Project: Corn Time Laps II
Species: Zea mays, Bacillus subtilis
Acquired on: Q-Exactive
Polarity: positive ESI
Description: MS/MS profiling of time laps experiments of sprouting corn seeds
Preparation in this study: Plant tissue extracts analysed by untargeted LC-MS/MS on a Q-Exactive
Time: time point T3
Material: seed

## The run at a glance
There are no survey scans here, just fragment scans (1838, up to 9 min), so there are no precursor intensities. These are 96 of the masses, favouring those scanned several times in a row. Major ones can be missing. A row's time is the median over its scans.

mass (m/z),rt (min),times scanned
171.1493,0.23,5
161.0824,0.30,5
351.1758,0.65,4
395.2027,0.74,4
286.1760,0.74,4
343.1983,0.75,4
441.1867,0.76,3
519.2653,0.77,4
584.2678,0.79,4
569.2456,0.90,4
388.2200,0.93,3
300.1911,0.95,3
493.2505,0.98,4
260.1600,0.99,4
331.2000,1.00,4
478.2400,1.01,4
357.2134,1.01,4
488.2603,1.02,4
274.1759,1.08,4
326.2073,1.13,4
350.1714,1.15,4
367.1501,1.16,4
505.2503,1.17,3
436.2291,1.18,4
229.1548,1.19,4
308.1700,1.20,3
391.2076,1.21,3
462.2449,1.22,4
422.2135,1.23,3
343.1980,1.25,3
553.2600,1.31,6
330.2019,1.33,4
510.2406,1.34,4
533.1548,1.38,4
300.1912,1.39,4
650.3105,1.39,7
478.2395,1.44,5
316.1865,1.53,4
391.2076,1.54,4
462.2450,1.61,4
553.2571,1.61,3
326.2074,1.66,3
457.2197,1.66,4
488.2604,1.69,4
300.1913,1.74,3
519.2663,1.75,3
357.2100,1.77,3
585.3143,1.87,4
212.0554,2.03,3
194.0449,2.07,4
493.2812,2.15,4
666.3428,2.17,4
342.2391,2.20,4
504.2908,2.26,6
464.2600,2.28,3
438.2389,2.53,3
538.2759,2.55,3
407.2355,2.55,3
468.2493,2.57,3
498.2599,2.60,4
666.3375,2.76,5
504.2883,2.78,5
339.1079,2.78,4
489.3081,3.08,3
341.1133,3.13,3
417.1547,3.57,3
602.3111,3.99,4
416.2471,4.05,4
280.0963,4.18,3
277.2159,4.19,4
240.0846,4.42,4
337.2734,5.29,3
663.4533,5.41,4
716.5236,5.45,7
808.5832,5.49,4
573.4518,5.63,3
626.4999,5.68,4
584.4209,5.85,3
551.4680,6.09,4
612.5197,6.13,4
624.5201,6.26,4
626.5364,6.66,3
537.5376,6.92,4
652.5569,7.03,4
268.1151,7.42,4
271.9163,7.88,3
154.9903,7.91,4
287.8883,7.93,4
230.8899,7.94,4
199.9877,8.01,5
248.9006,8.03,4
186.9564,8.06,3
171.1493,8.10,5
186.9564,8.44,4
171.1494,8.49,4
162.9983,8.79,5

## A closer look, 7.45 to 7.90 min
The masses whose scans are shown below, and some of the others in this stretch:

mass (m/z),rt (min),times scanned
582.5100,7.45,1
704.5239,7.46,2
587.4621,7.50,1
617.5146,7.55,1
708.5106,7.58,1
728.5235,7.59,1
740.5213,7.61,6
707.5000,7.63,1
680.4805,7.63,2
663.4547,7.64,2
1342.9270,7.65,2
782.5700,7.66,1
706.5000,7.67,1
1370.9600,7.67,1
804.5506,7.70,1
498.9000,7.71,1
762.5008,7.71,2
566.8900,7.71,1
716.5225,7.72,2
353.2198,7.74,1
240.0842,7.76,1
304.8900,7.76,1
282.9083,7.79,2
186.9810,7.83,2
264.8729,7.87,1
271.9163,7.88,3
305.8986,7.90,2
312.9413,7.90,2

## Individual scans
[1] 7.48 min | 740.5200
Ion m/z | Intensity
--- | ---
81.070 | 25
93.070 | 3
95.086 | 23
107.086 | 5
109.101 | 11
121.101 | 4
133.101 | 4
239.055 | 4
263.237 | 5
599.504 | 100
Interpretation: [M+H]+ of PE 36:4, C41H74NO8P (rule-based lipid annotation).
Peak assignments:
- 81.070 C6H9+
- 95.086 C7H11+
- 107.086 C8H11+
- 109.101 C8H13+
- 121.101 C9H13+
- 263.237 C18H31O+
- 599.504 C39H67O4+

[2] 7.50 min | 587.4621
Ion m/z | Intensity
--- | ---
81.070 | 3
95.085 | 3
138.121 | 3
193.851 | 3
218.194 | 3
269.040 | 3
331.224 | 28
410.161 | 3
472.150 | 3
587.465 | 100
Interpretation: Ion formula probably C35H64NaO5+. This scan alone may not settle the call.
Peak assignments:
- 81.070 C6H9+
- 95.085 C7H11+
- 331.224 C19H32NaO3+
- 587.465 C35H64NaO5+ (precursor)

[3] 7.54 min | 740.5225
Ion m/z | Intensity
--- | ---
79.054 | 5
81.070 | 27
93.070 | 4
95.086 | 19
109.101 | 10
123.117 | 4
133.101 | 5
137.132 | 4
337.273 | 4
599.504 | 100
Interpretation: phosphatidylethanolamine; PE 36:4; C41H74NO8P; [M+H]+.
Peak assignments:
- 79.054 C6H7+
- 81.070 C6H9+
- 93.070 C7H9+
- 95.086 C7H11+
- 109.101 C8H13+
- 133.101 C10H13+
- 599.504 C39H67O4+

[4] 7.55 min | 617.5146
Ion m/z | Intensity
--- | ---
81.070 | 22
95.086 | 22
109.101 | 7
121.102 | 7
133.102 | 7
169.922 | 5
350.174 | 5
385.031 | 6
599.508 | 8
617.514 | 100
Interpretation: Ion formula probably C39H69O5+.
Peak assignments:
- 81.070 C6H9+
- 95.086 C7H11+
- 109.101 C8H13+
- 121.102 C9H13+
- 133.102 C10H13+
- 617.514 C39H69O5+ (precursor)

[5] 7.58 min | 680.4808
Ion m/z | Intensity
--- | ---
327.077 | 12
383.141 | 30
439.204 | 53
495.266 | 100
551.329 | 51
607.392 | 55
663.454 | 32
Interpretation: Tris(2,4-di-tert-butylphenyl)phosphate, CC(C)(C)c1ccc(OP(=O)(Oc2ccc(C(C)(C)C)cc2C(C)(C)C)Oc2ccc(C(C)(C)C)cc2C(C)(C)C)c(C(C)(C)C)c1 or a close isomer (C42H63O4P, [M+NH4]+). Likely class: Organic phosphoric acids and derivatives.
Peak assignments:
- 327.077 C18H16O4P+
- 383.141 C22H24O4P+
- 439.204 C26H32O4P+
- 495.266 C30H40O4P+
- 551.329 C34H48O4P+
- 607.392 C38H56O4P+ loss of C4H11N
- 663.454 C42H64O4P+ loss of NH3
Possible structures for C42H63O4P [M+NH4]+ (probability):
- Tris(2,4-di-tert-butylphenyl)phosphate, CC(C)(C)c1ccc(OP(=O)(Oc2ccc(C(C)(C)C)cc2C(C)(C)C)Oc2ccc(C(C)(C)C)cc2C(C)(C)C)c(C(C)(C)C)c1: 42%
- something else: 58%

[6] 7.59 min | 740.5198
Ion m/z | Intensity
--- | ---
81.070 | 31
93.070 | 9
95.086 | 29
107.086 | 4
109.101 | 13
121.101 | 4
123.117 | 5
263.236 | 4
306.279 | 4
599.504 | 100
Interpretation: phosphatidylethanolamine; PE 36:4; C41H74NO8P; [M+H]+.
Peak assignments:
- 81.070 C6H9+
- 93.070 C7H9+
- 95.086 C7H11+
- 107.086 C8H11+
- 109.101 C8H13+
- 121.101 C9H13+
- 123.117 C9H15+
- 263.236 C18H31O+
- 306.279 C20H36NO+
- 599.504 C39H67O4+

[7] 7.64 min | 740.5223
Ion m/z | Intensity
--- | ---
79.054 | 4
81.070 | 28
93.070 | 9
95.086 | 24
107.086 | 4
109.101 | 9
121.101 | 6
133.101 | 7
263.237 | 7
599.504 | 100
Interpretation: PE 36:4, C41H74NO8P, [M+H]+; phosphatidylethanolamine by its class-specific fragments.
Peak assignments:
- 81.070 C6H9+
- 93.070 C7H9+
- 95.086 C7H11+
- 109.101 C8H13+
- 121.101 C9H13+
- 133.101 C10H13+
- 263.237 C18H31O+
- 599.504 C39H67O4+

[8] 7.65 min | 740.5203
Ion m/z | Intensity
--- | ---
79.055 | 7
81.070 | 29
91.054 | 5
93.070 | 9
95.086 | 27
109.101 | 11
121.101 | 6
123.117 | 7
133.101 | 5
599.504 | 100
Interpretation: PE 36:4, C41H74NO8P, [M+H]+; phosphatidylethanolamine by its class-specific fragments. Sum composition; the individual chains are not resolved.
Peak assignments:
- 79.055 C6H7+
- 81.070 C6H9+
- 91.054 C7H7+
- 93.070 C7H9+
- 95.086 C7H11+
- 109.101 C8H13+
- 121.101 C9H13+
- 123.117 C9H15+
- 133.101 C10H13+
- 599.504 C39H67O4+

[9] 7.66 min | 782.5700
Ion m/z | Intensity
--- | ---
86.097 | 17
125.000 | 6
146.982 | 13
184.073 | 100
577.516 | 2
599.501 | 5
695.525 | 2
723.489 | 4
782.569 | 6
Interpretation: The ion is C42H82NNaO8P+. Likely class: Glycerophospholipids.
Peak assignments:
- 86.097 C5H12N+
- 146.982 C2H5NaO4P+
- 782.569 C42H82NNaO8P+ (precursor)

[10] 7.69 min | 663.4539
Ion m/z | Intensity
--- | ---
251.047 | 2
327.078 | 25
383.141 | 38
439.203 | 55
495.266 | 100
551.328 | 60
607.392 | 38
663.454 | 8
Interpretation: Elutes with scan 5, and the two masses fit one molecule, C42H63O4P, as [M+NH4]+ there and [M+H]+ here. [M+H]+ of Tris(2,4-di-tert-butylphenyl)phosphate (C42H63O4P); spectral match. CC(C)(C)c1ccc(OP(=O)(Oc2ccc(C(C)(C)C)cc2C(C)(C)C)Oc2ccc(C(C)(C)C)cc2C(C)(C)C)c(C(C)(C)C)c1. Belongs to Organic phosphoric acids and derivatives.
Peak assignments:
- 383.141 C22H24O4P+
- 439.203 C26H32O4P+
- 495.266 C30H40O4P+
- 551.328 C34H48O4P+
- 607.392 C38H56O4P+ loss of C4H8
- 663.454 C42H64O4P+ (precursor)

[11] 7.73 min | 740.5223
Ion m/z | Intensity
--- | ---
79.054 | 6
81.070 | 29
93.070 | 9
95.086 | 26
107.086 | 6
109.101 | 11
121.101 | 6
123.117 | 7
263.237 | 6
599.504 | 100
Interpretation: Lipid: PE 36:4 (C41H74NO8P, [M+H]+).
Peak assignments:
- 79.054 C6H7+
- 81.070 C6H9+
- 93.070 C7H9+
- 95.086 C7H11+
- 107.086 C8H11+
- 109.101 C8H13+
- 121.101 C9H13+
- 123.117 C9H15+
- 263.237 C18H31O+
- 599.504 C39H67O4+

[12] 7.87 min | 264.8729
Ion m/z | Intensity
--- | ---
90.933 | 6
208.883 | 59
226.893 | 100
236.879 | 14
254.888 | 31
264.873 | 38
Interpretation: Likely inorganic or metal-containing ion.

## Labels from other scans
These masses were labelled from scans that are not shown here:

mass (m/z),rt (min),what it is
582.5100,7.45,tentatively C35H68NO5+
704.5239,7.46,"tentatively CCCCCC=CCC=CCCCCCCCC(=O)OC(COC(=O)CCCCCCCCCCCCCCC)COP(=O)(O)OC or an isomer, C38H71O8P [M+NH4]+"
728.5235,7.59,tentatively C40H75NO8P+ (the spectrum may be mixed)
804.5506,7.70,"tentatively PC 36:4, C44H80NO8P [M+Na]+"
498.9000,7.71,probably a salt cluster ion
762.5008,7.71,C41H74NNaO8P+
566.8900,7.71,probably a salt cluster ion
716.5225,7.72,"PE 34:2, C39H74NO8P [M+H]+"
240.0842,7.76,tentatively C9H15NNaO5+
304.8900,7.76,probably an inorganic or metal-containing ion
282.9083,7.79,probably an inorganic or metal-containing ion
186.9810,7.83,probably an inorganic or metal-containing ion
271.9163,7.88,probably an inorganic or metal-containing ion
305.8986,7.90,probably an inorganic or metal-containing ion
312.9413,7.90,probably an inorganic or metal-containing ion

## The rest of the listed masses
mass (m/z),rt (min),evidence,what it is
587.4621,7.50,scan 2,tentatively C35H64NaO5+
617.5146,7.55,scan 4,tentatively C39H69O5+
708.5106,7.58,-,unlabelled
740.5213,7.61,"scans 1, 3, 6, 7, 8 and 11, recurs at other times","PE 36:4, C41H74NO8P [M+H]+ (perhaps background, or a peak's tail)"
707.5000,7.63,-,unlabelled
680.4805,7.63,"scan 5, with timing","probably [M+NH4]+ of the molecule that gives 663.4547 (putatively Tris(2,4-di-tert-butylphenyl)phosphate), usually a lab contaminant"
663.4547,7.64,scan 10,"putatively Tris(2,4-di-tert-butylphenyl)phosphate, C42H63O4P [M+H]+, usually a lab contaminant"
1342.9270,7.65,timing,"probably [2M+NH4]+ of the molecule that gives 663.4547 (putatively Tris(2,4-di-tert-butylphenyl)phosphate), usually a lab contaminant"
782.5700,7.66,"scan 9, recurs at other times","C42H82NNaO8P+ (perhaps background, or a peak's tail)"
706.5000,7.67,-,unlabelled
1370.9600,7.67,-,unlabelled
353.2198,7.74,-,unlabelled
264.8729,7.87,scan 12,probably an inorganic or metal-containing ion

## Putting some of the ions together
- At 7.64 min, 3 masses probably come from one molecule, putatively Tris(2,4-di-tert-butylphenyl)phosphate (C42H63O4P), usually a lab contaminant: 663.4547 [M+H]+, 680.4805 [M+NH4]+ and 1342.9270 [2M+NH4]+.